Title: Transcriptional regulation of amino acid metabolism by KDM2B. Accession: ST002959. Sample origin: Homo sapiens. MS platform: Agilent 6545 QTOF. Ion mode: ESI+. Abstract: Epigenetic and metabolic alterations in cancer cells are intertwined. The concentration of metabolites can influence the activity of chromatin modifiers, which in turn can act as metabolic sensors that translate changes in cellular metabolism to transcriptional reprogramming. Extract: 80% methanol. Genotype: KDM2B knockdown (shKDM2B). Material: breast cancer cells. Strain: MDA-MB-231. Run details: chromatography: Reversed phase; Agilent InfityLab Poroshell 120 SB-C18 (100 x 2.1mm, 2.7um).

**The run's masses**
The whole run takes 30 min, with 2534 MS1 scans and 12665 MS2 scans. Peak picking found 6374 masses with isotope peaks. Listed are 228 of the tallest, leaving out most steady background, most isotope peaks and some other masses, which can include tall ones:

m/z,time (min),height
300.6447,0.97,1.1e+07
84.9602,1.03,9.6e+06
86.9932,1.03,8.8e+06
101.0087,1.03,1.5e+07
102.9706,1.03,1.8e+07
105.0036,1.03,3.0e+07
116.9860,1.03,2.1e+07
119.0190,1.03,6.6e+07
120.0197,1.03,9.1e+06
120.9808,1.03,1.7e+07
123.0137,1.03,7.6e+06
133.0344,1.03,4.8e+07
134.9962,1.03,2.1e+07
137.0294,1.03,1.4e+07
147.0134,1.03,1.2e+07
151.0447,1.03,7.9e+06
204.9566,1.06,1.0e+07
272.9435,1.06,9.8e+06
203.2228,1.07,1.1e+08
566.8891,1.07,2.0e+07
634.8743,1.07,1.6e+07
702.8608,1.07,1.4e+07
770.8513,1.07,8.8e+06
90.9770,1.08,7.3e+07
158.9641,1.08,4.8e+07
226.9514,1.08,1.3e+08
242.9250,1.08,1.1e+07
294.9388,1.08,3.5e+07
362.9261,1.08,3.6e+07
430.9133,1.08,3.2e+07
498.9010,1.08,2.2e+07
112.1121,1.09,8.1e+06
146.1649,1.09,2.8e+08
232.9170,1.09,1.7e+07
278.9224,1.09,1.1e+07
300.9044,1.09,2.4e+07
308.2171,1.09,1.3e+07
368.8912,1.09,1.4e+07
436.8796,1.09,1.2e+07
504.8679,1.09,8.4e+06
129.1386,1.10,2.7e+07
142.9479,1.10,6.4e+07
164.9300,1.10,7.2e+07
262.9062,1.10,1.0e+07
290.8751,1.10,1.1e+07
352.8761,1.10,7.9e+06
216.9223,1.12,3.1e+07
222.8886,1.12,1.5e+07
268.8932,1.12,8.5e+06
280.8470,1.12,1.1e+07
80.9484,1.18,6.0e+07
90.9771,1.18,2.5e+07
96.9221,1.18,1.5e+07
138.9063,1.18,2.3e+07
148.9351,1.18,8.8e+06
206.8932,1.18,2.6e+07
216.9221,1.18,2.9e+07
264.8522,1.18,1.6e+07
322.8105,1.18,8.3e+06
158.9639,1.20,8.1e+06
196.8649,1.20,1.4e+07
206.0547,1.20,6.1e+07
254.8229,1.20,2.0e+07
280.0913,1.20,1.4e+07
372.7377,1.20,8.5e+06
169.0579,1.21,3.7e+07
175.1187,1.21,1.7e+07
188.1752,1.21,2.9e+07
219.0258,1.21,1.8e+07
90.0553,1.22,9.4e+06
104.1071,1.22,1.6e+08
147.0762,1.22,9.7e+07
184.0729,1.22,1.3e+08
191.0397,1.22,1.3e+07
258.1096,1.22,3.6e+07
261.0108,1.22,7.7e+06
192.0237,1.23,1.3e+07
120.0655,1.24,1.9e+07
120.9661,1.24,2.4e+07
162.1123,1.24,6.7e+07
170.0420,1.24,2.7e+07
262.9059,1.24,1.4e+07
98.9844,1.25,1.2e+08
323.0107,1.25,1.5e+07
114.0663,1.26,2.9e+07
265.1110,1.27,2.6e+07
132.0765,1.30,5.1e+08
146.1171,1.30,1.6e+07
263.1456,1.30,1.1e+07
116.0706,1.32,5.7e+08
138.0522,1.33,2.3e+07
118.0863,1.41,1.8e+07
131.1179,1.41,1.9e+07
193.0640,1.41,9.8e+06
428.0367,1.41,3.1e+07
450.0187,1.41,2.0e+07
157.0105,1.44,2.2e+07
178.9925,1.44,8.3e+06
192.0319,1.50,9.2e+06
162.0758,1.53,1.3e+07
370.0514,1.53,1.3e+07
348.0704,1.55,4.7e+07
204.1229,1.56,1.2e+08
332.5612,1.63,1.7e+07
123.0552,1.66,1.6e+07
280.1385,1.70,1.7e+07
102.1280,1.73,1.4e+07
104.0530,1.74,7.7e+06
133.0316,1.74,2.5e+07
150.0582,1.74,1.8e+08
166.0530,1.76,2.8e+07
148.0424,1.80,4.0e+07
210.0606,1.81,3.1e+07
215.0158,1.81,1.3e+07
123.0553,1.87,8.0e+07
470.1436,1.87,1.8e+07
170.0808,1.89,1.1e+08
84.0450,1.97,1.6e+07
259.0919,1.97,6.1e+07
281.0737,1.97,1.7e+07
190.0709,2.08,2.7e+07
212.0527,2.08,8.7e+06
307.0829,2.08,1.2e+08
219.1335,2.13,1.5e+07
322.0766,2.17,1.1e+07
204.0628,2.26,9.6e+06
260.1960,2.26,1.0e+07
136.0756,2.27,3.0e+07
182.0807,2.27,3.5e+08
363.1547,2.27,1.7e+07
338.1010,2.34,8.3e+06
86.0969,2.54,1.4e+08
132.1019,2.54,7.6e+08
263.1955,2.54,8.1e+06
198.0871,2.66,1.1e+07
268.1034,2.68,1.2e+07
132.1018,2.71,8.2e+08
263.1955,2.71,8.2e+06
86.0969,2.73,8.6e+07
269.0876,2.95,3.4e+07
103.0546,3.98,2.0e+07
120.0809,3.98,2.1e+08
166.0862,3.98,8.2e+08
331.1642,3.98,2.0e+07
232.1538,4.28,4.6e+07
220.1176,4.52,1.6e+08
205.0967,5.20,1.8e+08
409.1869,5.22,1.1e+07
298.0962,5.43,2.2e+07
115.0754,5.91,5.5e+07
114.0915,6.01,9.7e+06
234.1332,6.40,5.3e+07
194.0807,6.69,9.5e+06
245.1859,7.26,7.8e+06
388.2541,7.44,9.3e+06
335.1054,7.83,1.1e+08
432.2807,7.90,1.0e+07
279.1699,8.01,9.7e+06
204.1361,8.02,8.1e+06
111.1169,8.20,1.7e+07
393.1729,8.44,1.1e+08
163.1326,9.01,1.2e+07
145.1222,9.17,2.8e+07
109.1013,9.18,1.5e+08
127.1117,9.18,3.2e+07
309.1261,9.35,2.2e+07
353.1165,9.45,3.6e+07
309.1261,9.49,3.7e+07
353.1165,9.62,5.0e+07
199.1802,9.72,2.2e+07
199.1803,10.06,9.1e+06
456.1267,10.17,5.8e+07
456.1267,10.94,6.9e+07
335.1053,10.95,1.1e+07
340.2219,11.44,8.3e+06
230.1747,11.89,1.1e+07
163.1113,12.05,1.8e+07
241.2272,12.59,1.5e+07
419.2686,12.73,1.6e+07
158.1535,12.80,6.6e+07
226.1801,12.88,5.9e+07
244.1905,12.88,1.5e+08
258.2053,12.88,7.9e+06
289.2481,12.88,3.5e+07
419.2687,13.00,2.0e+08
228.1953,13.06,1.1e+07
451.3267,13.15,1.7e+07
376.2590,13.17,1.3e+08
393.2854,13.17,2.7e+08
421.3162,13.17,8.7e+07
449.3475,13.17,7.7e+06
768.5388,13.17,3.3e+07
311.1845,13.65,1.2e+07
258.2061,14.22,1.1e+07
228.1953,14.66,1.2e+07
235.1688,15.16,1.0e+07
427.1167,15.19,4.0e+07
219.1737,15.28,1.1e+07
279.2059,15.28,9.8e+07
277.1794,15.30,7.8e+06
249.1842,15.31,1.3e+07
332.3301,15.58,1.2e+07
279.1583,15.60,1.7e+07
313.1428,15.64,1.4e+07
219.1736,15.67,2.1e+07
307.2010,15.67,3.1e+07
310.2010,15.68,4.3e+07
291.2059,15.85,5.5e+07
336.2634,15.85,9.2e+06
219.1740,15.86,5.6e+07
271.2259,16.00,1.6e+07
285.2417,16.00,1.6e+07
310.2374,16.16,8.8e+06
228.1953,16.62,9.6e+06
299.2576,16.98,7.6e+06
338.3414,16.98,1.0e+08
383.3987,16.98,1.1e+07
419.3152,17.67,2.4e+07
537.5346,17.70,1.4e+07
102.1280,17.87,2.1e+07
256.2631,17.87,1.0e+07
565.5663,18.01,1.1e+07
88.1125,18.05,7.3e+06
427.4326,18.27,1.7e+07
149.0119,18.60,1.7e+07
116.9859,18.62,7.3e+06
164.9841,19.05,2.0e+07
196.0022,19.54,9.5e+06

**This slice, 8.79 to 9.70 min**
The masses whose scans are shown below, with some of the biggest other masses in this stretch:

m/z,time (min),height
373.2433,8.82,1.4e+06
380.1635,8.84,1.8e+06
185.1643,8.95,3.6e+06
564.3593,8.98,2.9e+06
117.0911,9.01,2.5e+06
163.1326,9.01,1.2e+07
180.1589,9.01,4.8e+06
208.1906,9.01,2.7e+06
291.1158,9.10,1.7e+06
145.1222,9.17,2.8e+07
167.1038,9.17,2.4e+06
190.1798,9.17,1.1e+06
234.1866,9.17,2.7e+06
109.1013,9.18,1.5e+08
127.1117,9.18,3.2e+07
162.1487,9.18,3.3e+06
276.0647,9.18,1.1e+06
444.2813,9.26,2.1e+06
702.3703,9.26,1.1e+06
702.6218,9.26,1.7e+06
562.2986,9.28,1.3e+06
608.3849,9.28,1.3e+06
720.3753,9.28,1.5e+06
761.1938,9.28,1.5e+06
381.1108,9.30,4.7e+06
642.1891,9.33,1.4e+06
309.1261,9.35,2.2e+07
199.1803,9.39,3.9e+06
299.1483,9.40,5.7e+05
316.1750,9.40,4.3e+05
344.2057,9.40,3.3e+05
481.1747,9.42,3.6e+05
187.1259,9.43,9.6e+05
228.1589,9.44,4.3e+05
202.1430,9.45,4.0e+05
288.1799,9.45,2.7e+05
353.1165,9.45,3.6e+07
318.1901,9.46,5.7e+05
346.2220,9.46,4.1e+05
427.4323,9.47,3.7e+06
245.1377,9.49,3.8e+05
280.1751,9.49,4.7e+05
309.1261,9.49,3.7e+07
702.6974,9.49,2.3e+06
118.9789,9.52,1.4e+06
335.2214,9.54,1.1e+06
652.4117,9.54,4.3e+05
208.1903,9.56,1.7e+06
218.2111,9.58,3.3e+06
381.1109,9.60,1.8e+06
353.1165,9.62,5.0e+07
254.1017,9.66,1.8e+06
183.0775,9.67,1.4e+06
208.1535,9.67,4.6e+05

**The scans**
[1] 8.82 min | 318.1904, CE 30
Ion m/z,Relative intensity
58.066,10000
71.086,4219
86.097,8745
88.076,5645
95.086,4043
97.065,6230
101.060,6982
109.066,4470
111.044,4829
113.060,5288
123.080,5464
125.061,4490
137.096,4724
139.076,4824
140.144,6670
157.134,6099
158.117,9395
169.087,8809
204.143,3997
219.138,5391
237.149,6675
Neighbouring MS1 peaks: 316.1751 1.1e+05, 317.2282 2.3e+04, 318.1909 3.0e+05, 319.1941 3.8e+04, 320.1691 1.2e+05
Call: Tentative composition C15H28NO6+. Confidence 0.75.
Peak assignments: 237.149 = C14H21O3+; 219.138 = C14H19O2+; 169.087 = C9H13O3+; 158.117 = C8H16NO2+; 140.144 = C9H18N+; 139.076 = C8H11O2+; 137.096 = C9H13O+; 125.061 = C7H9O2+; 123.080 = C8H11O+; 113.060 = C6H9O2+; 111.044 = C6H7O2+; 109.066 = C7H9O+; 101.060 = C5H9O2+; 97.065 = C6H9O+; 95.086 = C7H11+; 88.076 = C4H10NO+; 86.097 = C5H12N+; 71.086 = C5H11+; 58.066 = C3H8N+

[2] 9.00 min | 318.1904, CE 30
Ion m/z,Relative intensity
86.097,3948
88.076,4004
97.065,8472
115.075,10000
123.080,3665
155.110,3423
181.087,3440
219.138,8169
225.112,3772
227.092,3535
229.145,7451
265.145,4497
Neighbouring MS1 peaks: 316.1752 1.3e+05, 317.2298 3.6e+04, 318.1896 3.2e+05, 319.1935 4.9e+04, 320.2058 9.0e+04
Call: Tentative composition C15H28NO6+. Confidence 0.86.
Peak assignments: 229.145 = C12H21O4+; 225.112 = C12H17O4+; 219.138 = C14H19O2+; 123.080 = C8H11O+; 115.075 = C6H11O2+; 97.065 = C6H9O+; 88.076 = C4H10NO+; 86.097 = C5H12N+

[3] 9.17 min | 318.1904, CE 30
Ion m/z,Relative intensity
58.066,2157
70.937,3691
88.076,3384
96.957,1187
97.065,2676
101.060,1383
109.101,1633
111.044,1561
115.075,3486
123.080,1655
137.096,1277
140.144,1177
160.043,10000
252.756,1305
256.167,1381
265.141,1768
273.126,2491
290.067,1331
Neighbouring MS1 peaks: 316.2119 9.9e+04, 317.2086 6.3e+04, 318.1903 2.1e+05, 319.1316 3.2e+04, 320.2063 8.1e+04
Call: Tentative composition C15H28NO6+. This scan alone may not settle the call.

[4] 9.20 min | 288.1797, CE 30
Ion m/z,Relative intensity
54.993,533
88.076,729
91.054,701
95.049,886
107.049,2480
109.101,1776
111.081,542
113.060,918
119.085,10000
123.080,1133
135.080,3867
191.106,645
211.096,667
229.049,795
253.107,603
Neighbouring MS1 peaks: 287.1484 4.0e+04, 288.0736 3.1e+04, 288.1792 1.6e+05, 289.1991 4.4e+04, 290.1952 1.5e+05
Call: Likely formula C14H22O5 ([M+NH4]+, ion C14H26NO5+). Confidence 0.83.
Peak assignments: 135.080 = C9H11O+; 123.080 = C8H11O+; 119.085 = C9H11+; 113.060 = C6H9O2+; 111.081 = C7H11O+; 109.101 = C8H13+; 107.049 = C7H7O+; 95.049 = C6H7O+; 91.054 = C7H7+

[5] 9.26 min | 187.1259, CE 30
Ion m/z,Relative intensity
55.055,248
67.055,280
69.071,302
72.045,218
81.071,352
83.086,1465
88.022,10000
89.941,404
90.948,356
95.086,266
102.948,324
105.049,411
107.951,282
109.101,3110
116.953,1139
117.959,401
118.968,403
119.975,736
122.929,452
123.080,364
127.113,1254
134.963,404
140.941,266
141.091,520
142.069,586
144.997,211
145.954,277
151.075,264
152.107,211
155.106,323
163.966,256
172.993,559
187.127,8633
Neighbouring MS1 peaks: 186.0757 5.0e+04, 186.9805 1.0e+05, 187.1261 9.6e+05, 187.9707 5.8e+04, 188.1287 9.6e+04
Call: Tentatively 3-cyclohexyl-1,1-dimethylthiourea, CN(C)C(=S)NC1CCCCC1 (C9H18N2S, [M+H]+). Confidence 0.59.
Structure candidates for C9H18N2S [M+H]+, most likely first: 59% 3-cyclohexyl-1,1-dimethylthiourea, CN(C)C(=S)NC1CCCCC1; 41% other
Peak assignments: 187.127 = C9H19N2S+ precursor; 142.069 = C7H12NS+; 109.101 = C8H13+; 105.049 = C3H9N2S+; 88.022 = C3H6NS+; 83.086 = C6H11+

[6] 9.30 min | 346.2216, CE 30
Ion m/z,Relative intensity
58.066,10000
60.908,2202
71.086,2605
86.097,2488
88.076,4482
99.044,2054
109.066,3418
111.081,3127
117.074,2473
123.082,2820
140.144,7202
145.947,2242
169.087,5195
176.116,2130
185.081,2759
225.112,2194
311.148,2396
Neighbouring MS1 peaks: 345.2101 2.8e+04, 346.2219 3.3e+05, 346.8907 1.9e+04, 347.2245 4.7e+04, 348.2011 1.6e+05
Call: Tentative composition C17H32NO6+. Confidence 0.81.
Peak assignments: 185.081 = C9H13O4+; 169.087 = C9H13O3+; 140.144 = C9H18N+; 123.082 = C8H11O+; 111.081 = C7H11O+; 109.066 = C7H9O+; 99.044 = C5H7O2+; 88.076 = C4H10NO+; 86.097 = C5H12N+; 71.086 = C5H11+; 58.066 = C3H8N+

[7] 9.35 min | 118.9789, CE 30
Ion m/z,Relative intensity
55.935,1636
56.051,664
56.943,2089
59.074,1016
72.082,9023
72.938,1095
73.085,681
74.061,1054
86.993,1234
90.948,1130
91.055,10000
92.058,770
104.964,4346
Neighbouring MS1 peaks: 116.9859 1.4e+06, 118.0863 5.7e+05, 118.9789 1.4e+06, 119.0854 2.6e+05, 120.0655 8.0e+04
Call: Reads as inorganic or metal-containing ion. This scan alone may not settle the call. Confidence 0.78.

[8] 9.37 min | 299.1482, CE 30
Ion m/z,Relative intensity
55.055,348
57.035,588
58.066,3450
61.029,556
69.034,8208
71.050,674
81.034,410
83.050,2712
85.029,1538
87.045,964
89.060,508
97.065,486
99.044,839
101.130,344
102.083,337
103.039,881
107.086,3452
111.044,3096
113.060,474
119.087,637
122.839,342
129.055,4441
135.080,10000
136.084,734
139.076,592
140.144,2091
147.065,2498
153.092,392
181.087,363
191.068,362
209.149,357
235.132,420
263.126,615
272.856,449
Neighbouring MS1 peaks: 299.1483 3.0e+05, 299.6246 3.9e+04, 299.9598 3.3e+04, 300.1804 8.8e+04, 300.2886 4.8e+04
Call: Likely formula C15H22O6 ([M+H]+, ion C15H23O6+). Confidence 0.96.
Structure candidates for C15H22O6 [M+H]+, most likely first: 14% Cc1ccc(C2OCC(O)C(C(O)C(O)CO)O2)cc1C; 11% Cc1ccc(C2OC(CO)C(O)C(C(O)CO)O2)cc1C; 5% Cc1ccc(C2OCC(O)C(C(O)C(O)CO)O2)c(C)c1; 70% other
Peak assignments: 147.065 = C6H11O4+; 139.076 = C8H11O2+; 135.080 = C9H11O+; 129.055 = C6H9O3+; 119.087 = C9H11+; 113.060 = C6H9O2+; 111.044 = C6H7O2+; 107.086 = C8H11+; 103.039 = C4H7O3+; 99.044 = C5H7O2+; 97.065 = C6H9O+; 89.060 = C4H9O2+; 87.045 = C4H7O2+; 85.029 = C4H5O2+; 83.050 = C5H7O+; 81.034 = C5H5O+; 71.050 = C4H7O+; 69.034 = C4H5O+; 61.029 = C2H5O2+; 57.035 = C3H5O+

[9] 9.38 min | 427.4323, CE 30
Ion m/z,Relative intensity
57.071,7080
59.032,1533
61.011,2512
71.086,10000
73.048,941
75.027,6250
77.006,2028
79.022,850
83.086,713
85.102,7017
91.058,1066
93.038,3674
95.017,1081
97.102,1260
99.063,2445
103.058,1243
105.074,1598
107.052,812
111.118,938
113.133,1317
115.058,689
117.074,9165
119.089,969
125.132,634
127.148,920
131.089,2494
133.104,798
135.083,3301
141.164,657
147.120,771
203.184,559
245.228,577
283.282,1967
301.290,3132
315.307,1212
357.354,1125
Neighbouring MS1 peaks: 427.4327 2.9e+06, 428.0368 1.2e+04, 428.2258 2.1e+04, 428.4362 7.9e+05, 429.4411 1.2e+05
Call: Fragments with one fitting formula: 141.164 C10H21+, 125.132 C9H17+, 113.133 C8H17+, 111.118 C8H15+, 97.102 C7H13+, 85.102 C6H13+, 83.086 C6H11+, 71.086 C5H11+.

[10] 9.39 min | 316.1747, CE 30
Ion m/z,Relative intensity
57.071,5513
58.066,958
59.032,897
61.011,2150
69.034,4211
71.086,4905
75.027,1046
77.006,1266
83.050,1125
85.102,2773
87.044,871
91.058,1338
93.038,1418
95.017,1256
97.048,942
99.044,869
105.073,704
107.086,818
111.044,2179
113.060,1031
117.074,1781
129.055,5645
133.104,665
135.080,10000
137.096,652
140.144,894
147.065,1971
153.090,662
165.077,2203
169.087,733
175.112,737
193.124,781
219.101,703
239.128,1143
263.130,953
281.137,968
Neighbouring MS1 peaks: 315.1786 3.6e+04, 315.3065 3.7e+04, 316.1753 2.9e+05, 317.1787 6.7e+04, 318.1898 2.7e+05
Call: Comes out with scan 8, and the two masses fit one molecule, C15H22O6, as [M+H]+ there and [M+NH4]+ here. So this ion is probably C15H26NO6+.
Peak assignments: 239.128 = C13H19O4+; 193.124 = C12H17O2+; 175.112 = C12H15O+; 169.087 = C9H13O3+; 165.077 = C6H13O5+; 147.065 = C6H11O4+; 137.096 = C9H13O+; 135.080 = C9H11O+; 129.055 = C6H9O3+; 113.060 = C6H9O2+; 111.044 = C6H7O2+; 107.086 = C8H11+; 99.044 = C5H7O2+; 87.044 = C4H7O2+; 85.102 = C6H13+; 83.050 = C5H7O+; 71.086 = C5H11+; 69.034 = C4H5O+; 57.071 = C4H9+

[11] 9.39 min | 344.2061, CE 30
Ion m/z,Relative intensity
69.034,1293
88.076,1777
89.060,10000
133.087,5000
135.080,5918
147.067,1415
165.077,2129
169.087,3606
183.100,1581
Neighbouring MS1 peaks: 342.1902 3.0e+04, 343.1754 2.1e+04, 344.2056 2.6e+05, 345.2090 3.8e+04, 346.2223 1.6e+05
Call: Likely formula C17H26O6 ([M+NH4]+, ion C17H30NO6+). Confidence 0.87.
Peak assignments: 169.087 = C9H13O3+; 165.077 = C6H13O5+; 135.080 = C9H11O+; 133.087 = C6H13O3+; 89.060 = C4H9O2+; 69.034 = C4H5O+

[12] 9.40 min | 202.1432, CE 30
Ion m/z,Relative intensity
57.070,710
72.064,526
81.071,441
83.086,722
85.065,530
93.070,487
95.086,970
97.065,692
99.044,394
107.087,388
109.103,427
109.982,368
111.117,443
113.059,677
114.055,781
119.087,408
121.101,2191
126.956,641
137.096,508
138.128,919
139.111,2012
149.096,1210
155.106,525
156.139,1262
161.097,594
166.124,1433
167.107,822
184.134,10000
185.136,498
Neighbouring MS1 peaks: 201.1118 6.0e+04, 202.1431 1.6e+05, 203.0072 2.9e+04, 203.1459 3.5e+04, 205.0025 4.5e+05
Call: The ion is C10H20NO3+. Confidence 0.95.
Peak assignments: 184.134 = C10H18NO2+; 167.107 = C10H15O2+; 166.124 = C10H16NO+; 156.139 = C9H18NO+; 149.096 = C10H13O+; 138.128 = C9H16N+; 137.096 = C9H13O+; 121.101 = C9H13+; 119.087 = C9H11+; 114.055 = C5H8NO2+; 111.117 = C8H15+; 109.103 = C8H13+; 97.065 = C6H9O+; 95.086 = C7H11+; 93.070 = C7H9+; 85.065 = C5H9O+; 83.086 = C6H11+; 81.071 = C6H9+; 57.070 = C4H9+

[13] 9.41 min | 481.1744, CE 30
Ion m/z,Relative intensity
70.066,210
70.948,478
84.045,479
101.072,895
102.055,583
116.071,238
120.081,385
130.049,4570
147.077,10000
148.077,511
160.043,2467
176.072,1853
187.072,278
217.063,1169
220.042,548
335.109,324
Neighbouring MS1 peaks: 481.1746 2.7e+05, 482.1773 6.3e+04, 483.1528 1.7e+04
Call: Likely formula C21H28N4O7S ([M+H]+, ion C21H29N4O7S+). Confidence 0.95. Class: Carboxylic acids and derivatives.
Structure candidates for C21H28N4O7S [M+H]+, most likely first: 19% CC1(C)SC(C(NC(=O)Cc2ccccc2)C(=O)NC(CCC(N)=O)C(=O)O)NC1C(=O)O (in silico); 81% other
Peak assignments: 176.072 = C10H10NO2+; 160.043 = C6H10NO2S+; 148.077 = C9H10NO+; 147.077 = C5H11N2O3+; 102.055 = C4H8NO2+; 101.072 = C4H9N2O+; 84.045 = C4H6NO+

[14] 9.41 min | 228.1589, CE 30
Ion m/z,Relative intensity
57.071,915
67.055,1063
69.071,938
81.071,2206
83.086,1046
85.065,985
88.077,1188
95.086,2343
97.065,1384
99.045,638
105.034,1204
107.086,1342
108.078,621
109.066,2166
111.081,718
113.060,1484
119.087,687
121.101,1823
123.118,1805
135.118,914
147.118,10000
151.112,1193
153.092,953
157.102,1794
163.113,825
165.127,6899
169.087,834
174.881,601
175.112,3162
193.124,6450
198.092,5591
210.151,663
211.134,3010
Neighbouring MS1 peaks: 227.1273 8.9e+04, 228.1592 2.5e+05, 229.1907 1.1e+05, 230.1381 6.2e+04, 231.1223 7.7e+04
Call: Likely formula C12H18O3 ([M+NH4]+, ion C12H22NO3+). Confidence 0.97.
Peak assignments: 211.134 = C12H19O3+; 193.124 = C12H17O2+; 175.112 = C12H15O+; 169.087 = C9H13O3+; 163.113 = C11H15O+; 157.102 = C12H13+; 153.092 = C9H13O2+; 151.112 = C10H15O+; 147.118 = C11H15+; 135.118 = C10H15+; 123.118 = C9H15+; 121.101 = C9H13+; 119.087 = C9H11+; 113.060 = C6H9O2+; 111.081 = C7H11O+; 109.066 = C7H9O+; 107.086 = C8H11+; 105.034 = C7H5O+; 99.045 = C5H7O2+; 97.065 = C6H9O+; 95.086 = C7H11+; 85.065 = C5H9O+; 83.086 = C6H11+; 81.071 = C6H9+; 67.055 = C5H7+; 57.071 = C4H9+

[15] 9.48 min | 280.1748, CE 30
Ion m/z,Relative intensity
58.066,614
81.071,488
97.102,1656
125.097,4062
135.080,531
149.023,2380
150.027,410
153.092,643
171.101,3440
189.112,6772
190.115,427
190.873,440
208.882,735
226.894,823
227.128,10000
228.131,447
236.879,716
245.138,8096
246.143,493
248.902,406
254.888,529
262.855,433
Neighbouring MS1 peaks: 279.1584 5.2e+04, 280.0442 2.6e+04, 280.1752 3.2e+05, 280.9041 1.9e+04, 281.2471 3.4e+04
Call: Tentatively the lipid MG 9:1;O2 (C12H22O6, [M+NH4]+). Confidence 0.54.
Peak assignments: 227.128 = C12H19O4+; 189.112 = C9H17O4+; 153.092 = C9H13O2+; 135.080 = C9H11O+; 125.097 = C8H13O+; 97.102 = C7H13+; 81.071 = C6H9+

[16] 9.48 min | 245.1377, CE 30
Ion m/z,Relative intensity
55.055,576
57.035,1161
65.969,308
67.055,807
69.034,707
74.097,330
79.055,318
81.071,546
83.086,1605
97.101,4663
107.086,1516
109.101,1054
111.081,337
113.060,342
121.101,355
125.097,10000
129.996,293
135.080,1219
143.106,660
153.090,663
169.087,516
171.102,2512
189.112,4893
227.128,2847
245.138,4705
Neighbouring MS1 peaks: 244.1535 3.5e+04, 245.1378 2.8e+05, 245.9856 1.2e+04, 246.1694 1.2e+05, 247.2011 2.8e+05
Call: Comes out with scan 15, and together they fit one molecule, C12H22O6, as [M+NH4]+ there and [M+H-H2O]+ here. So this ion is probably C12H21O5+.
Peak assignments: 245.138 = C12H21O5+ precursor; 227.128 = C12H19O4+; 189.112 = C9H17O4+; 171.102 = C9H15O3+; 169.087 = C9H13O3+; 135.080 = C9H11O+; 125.097 = C8H13O+; 109.101 = C8H13+; 107.086 = C8H11+; 97.101 = C7H13+; 83.086 = C6H11+; 81.071 = C6H9+; 69.034 = C4H5O+; 67.055 = C5H7+; 57.035 = C3H5O+; 55.055 = C4H7+

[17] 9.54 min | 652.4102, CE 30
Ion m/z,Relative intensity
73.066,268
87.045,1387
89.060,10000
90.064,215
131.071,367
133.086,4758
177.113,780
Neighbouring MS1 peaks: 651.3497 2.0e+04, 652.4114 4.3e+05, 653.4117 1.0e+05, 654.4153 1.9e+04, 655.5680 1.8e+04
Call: Tentative: HO-PEG14-OH (C28H58O15, [M+NH4]+), OCCOCCOCCOCCOCCOCCOCCOCCOCCOCCOCCOCCOCCOCCO, or a close isomer.
Peak assignments: 177.113 = C8H17O4+; 133.086 = C6H13O3+; 131.071 = C6H11O3+; 89.060 = C4H9O2+; 87.045 = C4H7O2+; 73.066 = C4H9O+

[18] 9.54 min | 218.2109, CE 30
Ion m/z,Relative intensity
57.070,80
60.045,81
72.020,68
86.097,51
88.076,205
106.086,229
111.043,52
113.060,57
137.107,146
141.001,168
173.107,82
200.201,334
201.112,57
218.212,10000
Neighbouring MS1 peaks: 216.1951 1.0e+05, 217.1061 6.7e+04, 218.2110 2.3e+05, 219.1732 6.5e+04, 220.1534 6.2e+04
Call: The ion is C12H28NO2+. Confidence 0.98.
Structure candidates, most likely first: 29% Dodecanoic acid, CCCCCCCCCCCC(=O)O as [M+NH4]+; 6% 2-[2-hydroxyethyl(octyl)amino]ethanol, CCCCCCCCN(CCO)CCO as [M+H]+; 65% other
Peak assignments: 218.212 = C12H28NO2+ precursor; 200.201 = C12H26NO+; 106.086 = C4H12NO2+; 88.076 = C4H10NO+; 86.097 = C5H12N+; 60.045 = C2H6NO+; 57.070 = C4H9+

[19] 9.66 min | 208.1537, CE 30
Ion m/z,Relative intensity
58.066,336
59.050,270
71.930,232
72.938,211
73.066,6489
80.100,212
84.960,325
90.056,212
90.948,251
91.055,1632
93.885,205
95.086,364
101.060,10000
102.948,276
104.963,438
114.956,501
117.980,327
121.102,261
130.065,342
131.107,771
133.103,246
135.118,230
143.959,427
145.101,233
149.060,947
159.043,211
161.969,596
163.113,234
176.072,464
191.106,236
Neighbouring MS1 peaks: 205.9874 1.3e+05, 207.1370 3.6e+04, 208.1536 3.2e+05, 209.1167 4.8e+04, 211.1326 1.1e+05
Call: Likely formula C9H18O4 ([M+NH4]+, ion C9H22NO4+). Confidence 0.96.
Structure candidates for C9H18O4 [M+NH4]+, most likely first: 24% 1-(1-methoxypropan-2-yloxy)propan-2-yl acetate, COCC(C)OCC(C)OC(C)=O; 5% 2-(1-methoxypropan-2-yloxy)propyl acetate, COCC(C)OC(C)COC(C)=O; 5% 2-(2-methoxypropoxy)propyl acetate, COC(C)COC(C)COC(C)=O; 66% other
Peak assignments: 131.107 = C7H15O2+; 101.060 = C5H9O2+; 91.055 = C7H7+; 73.066 = C4H9O+

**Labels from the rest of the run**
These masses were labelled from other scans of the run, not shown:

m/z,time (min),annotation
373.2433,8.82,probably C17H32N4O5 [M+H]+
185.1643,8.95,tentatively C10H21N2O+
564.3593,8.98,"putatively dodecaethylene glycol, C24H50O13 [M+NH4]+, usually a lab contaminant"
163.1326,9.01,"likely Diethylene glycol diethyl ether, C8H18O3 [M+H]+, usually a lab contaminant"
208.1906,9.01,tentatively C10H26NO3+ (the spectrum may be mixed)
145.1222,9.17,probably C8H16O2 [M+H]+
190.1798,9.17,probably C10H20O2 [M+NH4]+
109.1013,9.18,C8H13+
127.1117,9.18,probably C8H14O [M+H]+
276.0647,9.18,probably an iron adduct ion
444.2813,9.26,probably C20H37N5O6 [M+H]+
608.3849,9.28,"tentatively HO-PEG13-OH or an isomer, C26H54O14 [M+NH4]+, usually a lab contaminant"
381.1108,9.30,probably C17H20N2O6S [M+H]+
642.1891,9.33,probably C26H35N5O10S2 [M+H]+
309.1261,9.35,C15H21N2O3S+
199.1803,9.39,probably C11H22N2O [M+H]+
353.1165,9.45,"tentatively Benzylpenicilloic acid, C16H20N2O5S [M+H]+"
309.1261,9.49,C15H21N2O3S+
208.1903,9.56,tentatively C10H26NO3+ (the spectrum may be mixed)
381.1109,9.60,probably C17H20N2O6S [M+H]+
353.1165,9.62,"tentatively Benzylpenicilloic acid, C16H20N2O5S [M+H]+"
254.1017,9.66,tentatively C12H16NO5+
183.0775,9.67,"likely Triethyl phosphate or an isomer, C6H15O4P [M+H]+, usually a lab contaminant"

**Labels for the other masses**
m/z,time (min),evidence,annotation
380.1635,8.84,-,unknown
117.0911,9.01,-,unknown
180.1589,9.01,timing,"probably [M+NH4]+ of the molecule that gives 163.1326 (likely Diethylene glycol diethyl ether), usually a lab contaminant"
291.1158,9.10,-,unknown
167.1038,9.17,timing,probably [M+Na]+ of the molecule that gives 145.1222 (C8H16O2)
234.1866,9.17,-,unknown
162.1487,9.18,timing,probably [M+NH4]+ of the molecule that gives 145.1222 (C8H16O2)
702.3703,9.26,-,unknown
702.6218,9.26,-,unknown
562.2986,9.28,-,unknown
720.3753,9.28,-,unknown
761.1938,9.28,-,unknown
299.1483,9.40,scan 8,probably C15H22O6 [M+H]+
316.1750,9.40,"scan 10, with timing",probably [M+NH4]+ of the molecule that gives 299.1483 (C15H22O6)
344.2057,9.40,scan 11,probably C17H26O6 [M+NH4]+
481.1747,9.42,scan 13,probably C21H28N4O7S [M+H]+
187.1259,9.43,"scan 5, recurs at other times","tentatively 3-cyclohexyl-1,1-dimethylthiourea, C9H18N2S [M+H]+ (perhaps background, or a peak's tail)"
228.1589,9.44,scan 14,probably C12H18O3 [M+NH4]+
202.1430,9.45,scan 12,C10H20NO3+
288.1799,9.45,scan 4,probably C14H22O5 [M+NH4]+
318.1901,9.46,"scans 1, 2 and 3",tentatively C15H28NO6+
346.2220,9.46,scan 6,tentatively C17H32NO6+
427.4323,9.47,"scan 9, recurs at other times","unknown (perhaps background, or a peak's tail)"
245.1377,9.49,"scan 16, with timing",probably [M+H-H2O]+ of the molecule that gives 280.1751 (tentatively MG 9:1;O2)
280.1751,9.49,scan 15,"tentatively MG 9:1;O2, C12H22O6 [M+NH4]+"
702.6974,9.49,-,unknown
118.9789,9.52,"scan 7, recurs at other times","probably an inorganic or metal-containing ion (perhaps background, or a peak's tail)"
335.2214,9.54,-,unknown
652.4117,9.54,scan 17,"tentatively HO-PEG14-OH or an isomer, C28H58O15 [M+NH4]+, usually a lab contaminant"
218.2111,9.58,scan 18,C12H28NO2+
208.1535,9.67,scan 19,probably C9H18O4 [M+NH4]+

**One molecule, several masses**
- At 9.01 min, 2 masses probably come from one molecule, likely Diethylene glycol diethyl ether (C8H18O3), usually a lab contaminant: 163.1326 [M+H]+ and 180.1589 [M+NH4]+.
- At 9.17 min, 3 masses probably come from one molecule, C8H16O2: 145.1222 [M+H]+, 167.1038 [M+Na]+ and 162.1487 [M+NH4]+.
- At 9.40 min, 2 masses probably come from one molecule, C15H22O6: 299.1483 [M+H]+ and 316.1750 [M+NH4]+.
- At 9.49 min, 2 masses probably come from one molecule, tentatively MG 9:1;O2 (C12H22O6): 280.1751 [M+NH4]+ and 245.1377 [M+H-H2O]+.